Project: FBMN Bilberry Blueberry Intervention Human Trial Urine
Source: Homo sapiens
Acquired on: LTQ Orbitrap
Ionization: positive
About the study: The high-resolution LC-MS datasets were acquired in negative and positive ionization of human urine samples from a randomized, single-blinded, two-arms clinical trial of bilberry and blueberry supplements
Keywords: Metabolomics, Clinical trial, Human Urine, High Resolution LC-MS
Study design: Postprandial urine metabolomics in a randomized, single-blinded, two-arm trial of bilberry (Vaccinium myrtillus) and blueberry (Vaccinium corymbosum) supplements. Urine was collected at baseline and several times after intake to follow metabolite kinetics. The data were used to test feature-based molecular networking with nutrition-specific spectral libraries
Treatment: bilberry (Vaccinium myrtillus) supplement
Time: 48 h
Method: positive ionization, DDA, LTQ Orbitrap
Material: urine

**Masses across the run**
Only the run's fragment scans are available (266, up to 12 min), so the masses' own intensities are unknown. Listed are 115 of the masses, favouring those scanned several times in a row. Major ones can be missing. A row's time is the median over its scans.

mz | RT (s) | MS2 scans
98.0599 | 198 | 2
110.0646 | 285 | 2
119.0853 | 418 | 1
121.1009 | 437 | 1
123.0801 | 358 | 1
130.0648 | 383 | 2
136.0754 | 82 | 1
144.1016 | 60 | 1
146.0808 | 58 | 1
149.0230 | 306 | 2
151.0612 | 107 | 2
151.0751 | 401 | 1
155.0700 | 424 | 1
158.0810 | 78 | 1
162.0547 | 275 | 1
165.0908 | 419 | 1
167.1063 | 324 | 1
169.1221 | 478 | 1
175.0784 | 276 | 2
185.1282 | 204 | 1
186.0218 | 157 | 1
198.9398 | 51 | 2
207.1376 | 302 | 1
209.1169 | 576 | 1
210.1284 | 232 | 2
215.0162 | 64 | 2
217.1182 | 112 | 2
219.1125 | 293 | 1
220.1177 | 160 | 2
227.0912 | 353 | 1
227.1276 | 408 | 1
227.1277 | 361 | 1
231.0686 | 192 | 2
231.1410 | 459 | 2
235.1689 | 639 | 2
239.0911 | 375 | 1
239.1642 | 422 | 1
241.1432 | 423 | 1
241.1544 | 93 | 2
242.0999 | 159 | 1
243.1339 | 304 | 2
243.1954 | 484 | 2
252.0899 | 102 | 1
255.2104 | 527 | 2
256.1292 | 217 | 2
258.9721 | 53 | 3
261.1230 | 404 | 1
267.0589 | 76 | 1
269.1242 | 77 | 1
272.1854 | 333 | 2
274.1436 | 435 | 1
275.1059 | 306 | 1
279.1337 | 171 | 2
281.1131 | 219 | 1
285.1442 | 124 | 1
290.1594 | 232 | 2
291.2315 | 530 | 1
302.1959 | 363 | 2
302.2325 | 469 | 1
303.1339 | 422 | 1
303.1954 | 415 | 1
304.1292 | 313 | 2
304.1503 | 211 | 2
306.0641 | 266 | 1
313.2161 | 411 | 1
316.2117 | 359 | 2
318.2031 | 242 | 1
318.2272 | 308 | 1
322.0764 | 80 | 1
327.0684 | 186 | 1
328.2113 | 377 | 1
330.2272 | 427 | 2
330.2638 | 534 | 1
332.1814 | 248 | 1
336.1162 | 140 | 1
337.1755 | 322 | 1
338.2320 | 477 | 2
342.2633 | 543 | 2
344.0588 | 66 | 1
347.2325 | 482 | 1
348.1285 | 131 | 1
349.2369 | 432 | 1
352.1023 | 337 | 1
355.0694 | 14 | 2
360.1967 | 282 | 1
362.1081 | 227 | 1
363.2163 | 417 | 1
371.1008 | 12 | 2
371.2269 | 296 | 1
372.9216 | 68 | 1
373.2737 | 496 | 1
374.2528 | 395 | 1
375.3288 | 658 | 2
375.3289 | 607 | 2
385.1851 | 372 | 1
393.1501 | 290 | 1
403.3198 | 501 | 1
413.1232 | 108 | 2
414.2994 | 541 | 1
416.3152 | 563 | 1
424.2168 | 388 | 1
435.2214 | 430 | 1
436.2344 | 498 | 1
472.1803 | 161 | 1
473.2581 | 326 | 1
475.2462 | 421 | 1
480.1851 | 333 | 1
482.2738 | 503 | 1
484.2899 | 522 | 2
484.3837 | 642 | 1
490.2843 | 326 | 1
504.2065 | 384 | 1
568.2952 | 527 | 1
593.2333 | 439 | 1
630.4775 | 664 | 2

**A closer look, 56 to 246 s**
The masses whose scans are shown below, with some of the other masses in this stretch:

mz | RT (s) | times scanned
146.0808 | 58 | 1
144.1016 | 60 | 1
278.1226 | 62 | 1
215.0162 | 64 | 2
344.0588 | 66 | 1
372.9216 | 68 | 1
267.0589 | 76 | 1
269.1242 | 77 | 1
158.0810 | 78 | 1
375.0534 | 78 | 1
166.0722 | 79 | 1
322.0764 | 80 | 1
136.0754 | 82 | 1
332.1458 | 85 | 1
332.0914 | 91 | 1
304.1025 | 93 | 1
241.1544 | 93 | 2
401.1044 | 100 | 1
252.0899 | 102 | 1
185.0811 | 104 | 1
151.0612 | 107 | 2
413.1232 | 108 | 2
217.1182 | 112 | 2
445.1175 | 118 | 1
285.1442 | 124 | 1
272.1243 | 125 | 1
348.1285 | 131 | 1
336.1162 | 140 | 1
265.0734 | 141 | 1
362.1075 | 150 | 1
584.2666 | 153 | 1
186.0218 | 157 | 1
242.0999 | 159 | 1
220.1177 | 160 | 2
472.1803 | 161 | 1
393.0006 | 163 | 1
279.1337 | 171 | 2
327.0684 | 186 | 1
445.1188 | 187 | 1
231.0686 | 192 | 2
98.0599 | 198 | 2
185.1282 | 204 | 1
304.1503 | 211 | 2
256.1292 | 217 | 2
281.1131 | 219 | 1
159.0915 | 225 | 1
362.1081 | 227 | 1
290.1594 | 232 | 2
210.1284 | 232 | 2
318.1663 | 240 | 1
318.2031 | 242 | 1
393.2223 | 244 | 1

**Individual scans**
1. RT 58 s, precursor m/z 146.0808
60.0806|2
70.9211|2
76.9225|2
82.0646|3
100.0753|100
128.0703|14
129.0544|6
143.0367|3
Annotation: Likely formula C6H11NO3 ([M+H]+, ion C6H12NO3+). Class: Carboxylic acids and derivatives.
Candidates for C6H11NO3 [M+H]+, with the chance of each: CN1CC(O)CC1C(=O)O, p=30%; O=C(O)C1CCC(O)CN1, p=9%; something else, p=61%
Assigned peaks: 100.0753 C5H10NO+ (CH2O2 lost); 128.0703 C6H10NO2+ (H2O lost); 129.0544 C6H9O3+ (NH3 lost)

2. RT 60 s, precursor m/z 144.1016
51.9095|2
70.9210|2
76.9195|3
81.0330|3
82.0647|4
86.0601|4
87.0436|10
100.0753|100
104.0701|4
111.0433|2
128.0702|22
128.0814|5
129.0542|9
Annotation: The ion is C7H14NO2+.
Assigned peaks: 82.0647 C5H8N+ (C2H6O2 lost); 86.0601 C4H8NO+ (C3H6O lost); 87.0436 C4H7O2+ (C3H7N lost); 100.0753 C5H10NO+ (C2H4O lost); 104.0701 C4H10NO2+ (C3H4 lost); 128.0702 C6H10NO2+ (CH4 lost)

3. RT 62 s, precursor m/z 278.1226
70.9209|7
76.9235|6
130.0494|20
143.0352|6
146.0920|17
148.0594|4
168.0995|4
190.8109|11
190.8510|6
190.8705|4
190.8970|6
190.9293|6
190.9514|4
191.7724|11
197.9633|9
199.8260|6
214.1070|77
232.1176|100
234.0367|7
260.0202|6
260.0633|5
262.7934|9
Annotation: Likely formula C11H19NO7 ([M+H]+, ion C11H20NO7+). Class: Carboxylic acids and derivatives.
Assigned peaks: 130.0494 C5H8NO3+ (C6H12O4 lost); 148.0594 C5H10NO4+ (C6H10O3 lost); 214.1070 C10H16NO4+ (CH2O2 + H2O lost); 232.1176 C10H18NO5+ (CH2O2 lost)

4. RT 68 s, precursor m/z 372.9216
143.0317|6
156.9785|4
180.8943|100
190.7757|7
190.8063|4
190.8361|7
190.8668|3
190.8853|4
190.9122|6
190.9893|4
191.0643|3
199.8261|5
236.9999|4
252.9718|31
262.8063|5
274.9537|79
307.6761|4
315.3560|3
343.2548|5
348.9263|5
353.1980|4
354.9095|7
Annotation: Likely inorganic or metal-containing ion.

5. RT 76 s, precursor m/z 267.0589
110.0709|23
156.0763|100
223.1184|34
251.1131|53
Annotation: The ion is C9H12N2NaO6+. This ion alone may not settle the call. Some main peaks are unassigned, so the spectrum may be mixed.

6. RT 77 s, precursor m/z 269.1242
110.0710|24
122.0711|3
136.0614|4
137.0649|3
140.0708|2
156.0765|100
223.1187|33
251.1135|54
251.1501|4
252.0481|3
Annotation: N-Acetyl-L-carnosine, C11H16N4O4, [M+H]+, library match (level 2). SMILES CC(=O)NCCC(=O)NC(Cc1cnc[nH]1)C(=O)O Isomers are not excluded. Belongs to Peptidomimetics.
Assigned peaks: 110.0710 C5H8N3+ histidine immonium; 156.0765 C6H10N3O2+ (piece *NC(Cc1cnc[nH]1)C(=O)O); 223.1187 C10H15N4O2+ (CH2O2 lost); 251.1135 C11H15N4O3+ (H2O lost)

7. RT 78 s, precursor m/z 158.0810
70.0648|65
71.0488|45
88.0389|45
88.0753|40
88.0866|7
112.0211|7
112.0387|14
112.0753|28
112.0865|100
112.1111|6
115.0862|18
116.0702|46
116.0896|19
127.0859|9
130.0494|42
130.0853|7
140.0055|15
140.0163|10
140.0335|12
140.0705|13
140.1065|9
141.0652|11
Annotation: The ion is C7H12NO3+.
Candidates for C7H11NO3 [M+H]+, with the chance of each: N-acetylproline, CC(=O)N1CCCC1C(=O)O, p=8%; Hydroxyethylclavam, O=C1CC2OC(CCO)CN12, p=5%; something else, p=87%
Assigned peaks: 70.0648 C4H8N+ (C3H4O3 lost); 71.0488 C4H7O+ (C3H5NO2 lost); 88.0389 C3H6NO2+ (C4H6O lost); 88.0753 C4H10NO+ (C3H2O2 lost); 112.0387 C5H6NO2+ (C2H6O lost); 112.0753 C6H10NO+ (CH2O2 lost); 116.0702 C5H10NO2+ (C2H2O lost); 130.0494 C5H8NO3+ (C2H4 lost); 130.0853 C6H12NO2+ (CO lost); 140.0705 C7H10NO2+ (H2O lost)

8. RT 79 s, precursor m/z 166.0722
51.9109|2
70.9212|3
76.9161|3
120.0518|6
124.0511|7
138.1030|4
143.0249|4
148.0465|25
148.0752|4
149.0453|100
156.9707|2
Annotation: Likely formula C6H7N5O ([M+H]+, ion C6H8N5O+).
Candidates for C6H7N5O [M+H]+, with the chance of each: 7-MeG, Cn1cnc2nc(N)nc(O)c21, p=22%; 1-Methylguanine, Cn1c(N)nc2nc[nH]c2c1=O, p=5%; 9-Methylguanine, Cn1cnc2c(O)nc(N)nc21, p=4%; something else, p=69%
Assigned peaks: 124.0511 C5H6N3O+ (CH2N2 lost); 149.0453 C6H5N4O+ (NH3 lost)

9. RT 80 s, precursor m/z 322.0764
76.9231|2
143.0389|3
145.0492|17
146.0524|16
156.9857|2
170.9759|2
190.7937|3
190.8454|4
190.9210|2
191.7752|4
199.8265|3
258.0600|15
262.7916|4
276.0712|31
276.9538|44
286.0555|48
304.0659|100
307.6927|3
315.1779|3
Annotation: Likely formula C11H15NO10 ([M+H]+, ion C11H16NO10+). Class: Carboxylic acids and derivatives.
Assigned peaks: 145.0492 C6H9O4+ (C5H7NO6 lost); 258.0600 C10H12NO7+ (CH2O2 + H2O lost); 276.0712 C10H14NO8+ (CH2O2 lost); 286.0555 C11H12NO8+ (2 H2O lost); 304.0659 C11H14NO9+ (H2O lost)

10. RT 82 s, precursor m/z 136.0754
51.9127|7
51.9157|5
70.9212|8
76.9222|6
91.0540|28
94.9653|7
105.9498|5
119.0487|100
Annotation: The ion is C8H10NO+.
Assigned peaks: 91.0540 C7H7+ (CH3NO lost); 119.0487 C8H7O+ (NH3 lost)

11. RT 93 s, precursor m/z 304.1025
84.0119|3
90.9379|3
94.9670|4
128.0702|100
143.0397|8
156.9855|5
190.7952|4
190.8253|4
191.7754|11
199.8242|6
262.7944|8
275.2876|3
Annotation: Ranked ion formulas (unconfirmed): C12H18NO8+ 0.24; C13H22NO3S2+ 0.14. Precursor loses C6H8O6 to 128.0702.

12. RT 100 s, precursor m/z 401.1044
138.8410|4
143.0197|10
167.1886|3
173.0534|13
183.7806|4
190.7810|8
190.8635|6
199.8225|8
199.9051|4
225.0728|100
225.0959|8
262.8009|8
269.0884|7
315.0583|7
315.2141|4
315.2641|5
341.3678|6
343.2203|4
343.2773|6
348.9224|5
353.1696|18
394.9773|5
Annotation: Precursor loses C6H8O6 to 225.0728.

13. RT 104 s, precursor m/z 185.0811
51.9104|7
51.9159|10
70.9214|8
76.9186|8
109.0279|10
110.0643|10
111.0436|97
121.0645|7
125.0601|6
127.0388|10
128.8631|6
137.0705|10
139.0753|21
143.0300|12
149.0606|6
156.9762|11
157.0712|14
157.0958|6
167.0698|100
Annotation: The ion is C9H13O4+.
Assigned peaks: 109.0279 C6H5O2+ (C3H8O2 lost); 111.0436 C6H7O2+ (C3H6O2 lost); 121.0645 C8H9O+ (CH2O2 + H2O lost); 125.0601 C7H9O2+ (C2H4O2 lost); 127.0388 C6H7O3+ (C3H6O lost); 139.0753 C8H11O2+ (CH2O2 lost); 167.0698 C9H11O3+ (H2O lost)

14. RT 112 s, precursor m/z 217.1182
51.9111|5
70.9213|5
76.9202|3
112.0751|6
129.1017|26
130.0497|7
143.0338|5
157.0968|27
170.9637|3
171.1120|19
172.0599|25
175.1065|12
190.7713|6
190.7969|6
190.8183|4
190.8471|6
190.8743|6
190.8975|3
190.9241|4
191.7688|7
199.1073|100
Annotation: Likely formula C9H16N2O4 ([M+H]+, ion C9H17N2O4+). Class: Carboxylic acids and derivatives.
Candidates for C9H16N2O4 [M+H]+, with the chance of each: N-acetyltheanine, CCNC(=O)CCC(NC(C)=O)C(=O)O, p=15%; something else, p=85%
Assigned peaks: 112.0751 C6H10NO+ (C3H7NO3 lost); 129.1017 C6H13N2O+ (C3H4O3 lost); 130.0497 C5H8NO3+ (C4H9NO lost); 157.0968 C7H13N2O2+ (C2H4O2 lost); 171.1120 C8H15N2O2+ (CH2O2 lost); 172.0599 C7H10NO4+ (C2H7N lost); 175.1065 C7H15N2O3+ (C2H2O lost); 199.1073 C9H15N2O3+ (H2O lost)

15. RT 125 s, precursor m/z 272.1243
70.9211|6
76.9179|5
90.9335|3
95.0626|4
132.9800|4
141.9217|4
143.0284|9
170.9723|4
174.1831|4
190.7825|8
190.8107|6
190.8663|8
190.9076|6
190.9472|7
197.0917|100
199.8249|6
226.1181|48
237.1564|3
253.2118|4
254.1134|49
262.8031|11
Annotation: Likely formula C11H17N3O5 ([M+H]+, ion C11H18N3O5+).
Assigned peaks: 197.0917 C9H13N2O3+ (C2H5NO2 lost); 226.1181 C10H16N3O3+ (CH2O2 lost); 254.1134 C11H16N3O4+ (H2O lost)

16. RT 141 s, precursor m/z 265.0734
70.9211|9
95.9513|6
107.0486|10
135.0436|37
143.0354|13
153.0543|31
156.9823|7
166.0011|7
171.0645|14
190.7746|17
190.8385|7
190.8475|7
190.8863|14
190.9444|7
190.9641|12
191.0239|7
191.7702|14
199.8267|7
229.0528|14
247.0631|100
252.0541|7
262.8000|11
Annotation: Ranked ion formulas (unconfirmed): C13H14ClN2O2+ 0.69; C10H17O6S+ 0.19; C12H14N2O3P+ 0.12. The first would be C13H13ClN2O2 as [M+H]+. Assuming C13H14ClN2O2+: fragments: 247.0631 C13H12ClN2O+, 229.0528 C13H10ClN2+, 135.0436 C8H7O2+, 107.0486 C7H7O+. Precursor loses H2O to 247.0631, 2 H2O to 229.0528.

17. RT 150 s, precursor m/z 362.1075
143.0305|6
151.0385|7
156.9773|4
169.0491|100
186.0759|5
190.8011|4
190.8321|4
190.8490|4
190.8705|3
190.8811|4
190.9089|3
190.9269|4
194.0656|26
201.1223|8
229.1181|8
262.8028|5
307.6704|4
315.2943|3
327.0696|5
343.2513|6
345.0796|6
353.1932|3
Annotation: The ion is C14H20NO10+.
Assigned peaks: 151.0385 C8H7O3+; 169.0491 C8H9O4+ (C6H11NO6 lost); 186.0759 C8H12NO4+ (C6H8O6 lost); 194.0656 C6H12NO6+ (C8H8O4 lost); 327.0696 C14H15O9+ (H2O + NH3 lost); 345.0796 C14H17O10+ (NH3 lost)

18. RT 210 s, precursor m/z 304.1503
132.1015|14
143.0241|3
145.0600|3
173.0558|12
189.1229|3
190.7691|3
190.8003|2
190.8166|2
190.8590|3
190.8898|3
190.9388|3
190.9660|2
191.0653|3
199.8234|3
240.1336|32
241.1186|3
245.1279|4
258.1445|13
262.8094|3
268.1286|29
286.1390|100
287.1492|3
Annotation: Likely formula C12H21N3O6 ([M+H]+, ion C12H22N3O6+).
Assigned peaks: 132.1015 C6H14NO2+ (C6H8N2O4 lost); 173.0558 C6H9N2O4+ (C6H13NO2 lost); 240.1336 C11H18N3O3+ (CH2O2 + H2O lost); 258.1445 C11H20N3O4+ (CH2O2 lost); 268.1286 C12H18N3O4+ (2 H2O lost); 286.1390 C12H20N3O5+ (H2O lost)

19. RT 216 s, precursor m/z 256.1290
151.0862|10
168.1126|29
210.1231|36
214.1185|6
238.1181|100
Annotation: Likely formula C11H17N3O4 ([M+H]+, ion C11H18N3O4+). Class: Carboxylic acids and derivatives.
Candidates for C11H17N3O4 [M+H]+, with the chance of each: CC(=O)NC(CCCCNC(=O)CC#N)C(=O)O (in silico), p=14%; something else, p=86%
Assigned peaks: 151.0862 C8H11N2O+ (C3H7NO3 lost); 168.1126 C8H14N3O+ (C3H4O3 lost); 210.1231 C10H16N3O2+ (CH2O2 lost); 214.1185 C9H16N3O3+ (C2H2O lost); 238.1181 C11H16N3O3+ (H2O lost)

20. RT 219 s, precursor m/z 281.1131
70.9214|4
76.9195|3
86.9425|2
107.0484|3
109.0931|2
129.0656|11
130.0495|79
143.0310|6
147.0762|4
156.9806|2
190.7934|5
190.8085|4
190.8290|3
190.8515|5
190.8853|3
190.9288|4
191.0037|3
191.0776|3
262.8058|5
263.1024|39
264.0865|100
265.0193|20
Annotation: Likely formula C13H16N2O5 ([M+H]+, ion C13H17N2O5+). Class: Carboxylic acids and derivatives.
Assigned peaks: 129.0656 C5H9N2O2+ (C8H8O3 lost); 130.0495 C5H8NO3+ (C8H9NO2 lost); 263.1024 C13H15N2O4+ (H2O lost); 264.0865 C13H14NO5+ (NH3 lost)

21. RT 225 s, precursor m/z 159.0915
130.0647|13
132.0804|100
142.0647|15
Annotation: Likely formula C10H10N2 ([M+H]+, ion C10H11N2+).
Candidates for C10H10N2 [M+H]+, with the chance of each: 1,2,3,4-tetrahydropyrrolo[2,3-b]indole, c1ccc2c3c([nH]c2c1)NCC3, p=38%; 1,5-Naphthalenediamine, Nc1cccc2c(N)cccc12, p=9%; 2-(1H-indol-3-yl)ethanimine, N=CCc1c[nH]c2ccccc12, p=4%; something else, p=49%
Assigned peaks: 130.0647 C9H8N+ (CH3N lost); 132.0804 C9H10N+ (HCN lost); 142.0647 C10H8N+ (NH3 lost)

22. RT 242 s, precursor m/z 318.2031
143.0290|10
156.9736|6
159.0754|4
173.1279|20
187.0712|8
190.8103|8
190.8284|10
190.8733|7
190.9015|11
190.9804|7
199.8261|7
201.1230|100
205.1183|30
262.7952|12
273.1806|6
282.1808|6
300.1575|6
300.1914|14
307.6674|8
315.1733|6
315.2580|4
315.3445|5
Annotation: Ranked ion formulas (unconfirmed): C14H28N3O5+ 0.33. Precursor loses H2O to 300.1914.

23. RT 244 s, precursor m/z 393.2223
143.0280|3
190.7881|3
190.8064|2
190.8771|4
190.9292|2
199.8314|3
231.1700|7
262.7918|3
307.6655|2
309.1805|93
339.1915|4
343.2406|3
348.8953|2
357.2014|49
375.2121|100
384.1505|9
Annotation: Likely formula C17H32N2O8 ([M+H]+, ion C17H33N2O8+).
Assigned peaks: 231.1700 C11H23N2O3+ (C6H10O5 lost); 309.1805 C16H25N2O4+; 339.1915 C17H27N2O5+ (3 H2O lost); 357.2014 C17H29N2O6+ (2 H2O lost); 375.2121 C17H31N2O7+ (H2O lost)

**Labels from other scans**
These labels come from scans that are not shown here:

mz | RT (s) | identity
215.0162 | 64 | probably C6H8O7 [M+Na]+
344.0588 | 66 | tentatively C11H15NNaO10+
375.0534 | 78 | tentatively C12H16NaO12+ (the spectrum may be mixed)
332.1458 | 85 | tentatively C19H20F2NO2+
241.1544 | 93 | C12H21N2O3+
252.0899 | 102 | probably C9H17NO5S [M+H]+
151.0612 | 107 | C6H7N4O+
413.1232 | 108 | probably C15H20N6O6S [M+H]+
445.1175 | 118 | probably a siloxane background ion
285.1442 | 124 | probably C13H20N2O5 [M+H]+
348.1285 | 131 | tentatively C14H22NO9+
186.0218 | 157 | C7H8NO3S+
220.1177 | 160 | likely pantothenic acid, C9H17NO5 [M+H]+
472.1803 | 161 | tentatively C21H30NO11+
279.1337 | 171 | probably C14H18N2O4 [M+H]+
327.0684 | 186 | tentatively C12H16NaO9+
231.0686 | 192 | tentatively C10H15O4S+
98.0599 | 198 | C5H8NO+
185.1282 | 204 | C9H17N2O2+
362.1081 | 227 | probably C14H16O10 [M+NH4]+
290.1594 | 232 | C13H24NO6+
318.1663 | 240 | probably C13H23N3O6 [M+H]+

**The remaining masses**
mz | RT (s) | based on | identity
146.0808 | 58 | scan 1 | probably C6H11NO3 [M+H]+
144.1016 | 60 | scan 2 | C7H14NO2+
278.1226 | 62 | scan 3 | probably C11H19NO7 [M+H]+
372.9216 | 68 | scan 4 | probably an inorganic or metal-containing ion
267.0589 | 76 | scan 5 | probably C9H12N2NaO6+ (the spectrum may be mixed)
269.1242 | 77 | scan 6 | putatively N-Acetyl-L-carnosine, C11H16N4O4 [M+H]+
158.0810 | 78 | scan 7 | C7H12NO3+
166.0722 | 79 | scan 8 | probably C6H7N5O [M+H]+
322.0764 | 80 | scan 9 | probably C11H15NO10 [M+H]+
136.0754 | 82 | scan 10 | C8H10NO+
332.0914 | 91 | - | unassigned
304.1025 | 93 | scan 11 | unassigned
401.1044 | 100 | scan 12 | unassigned
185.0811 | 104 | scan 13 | C9H13O4+
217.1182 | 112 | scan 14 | probably C9H16N2O4 [M+H]+
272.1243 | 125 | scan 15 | probably C11H17N3O5 [M+H]+
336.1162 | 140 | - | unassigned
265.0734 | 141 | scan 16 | unassigned
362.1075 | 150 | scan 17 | C14H20NO10+
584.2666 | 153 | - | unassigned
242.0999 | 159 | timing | probably [M+Na]+ of the molecule that gives 220.1177 (likely pantothenic acid)
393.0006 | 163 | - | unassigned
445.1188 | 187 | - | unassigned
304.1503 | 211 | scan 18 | probably C12H21N3O6 [M+H]+
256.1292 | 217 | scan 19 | probably C11H17N3O4 [M+H]+
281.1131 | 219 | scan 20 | probably C13H16N2O5 [M+H]+
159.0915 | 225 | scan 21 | probably C10H10N2 [M+H]+
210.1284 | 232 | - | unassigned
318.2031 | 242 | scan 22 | unassigned
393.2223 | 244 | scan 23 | probably C17H32N2O8 [M+H]+

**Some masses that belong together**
- At 160 s, 2 masses probably come from one molecule, likely pantothenic acid (C9H17NO5): 220.1177 [M+H]+ and 242.0999 [M+Na]+.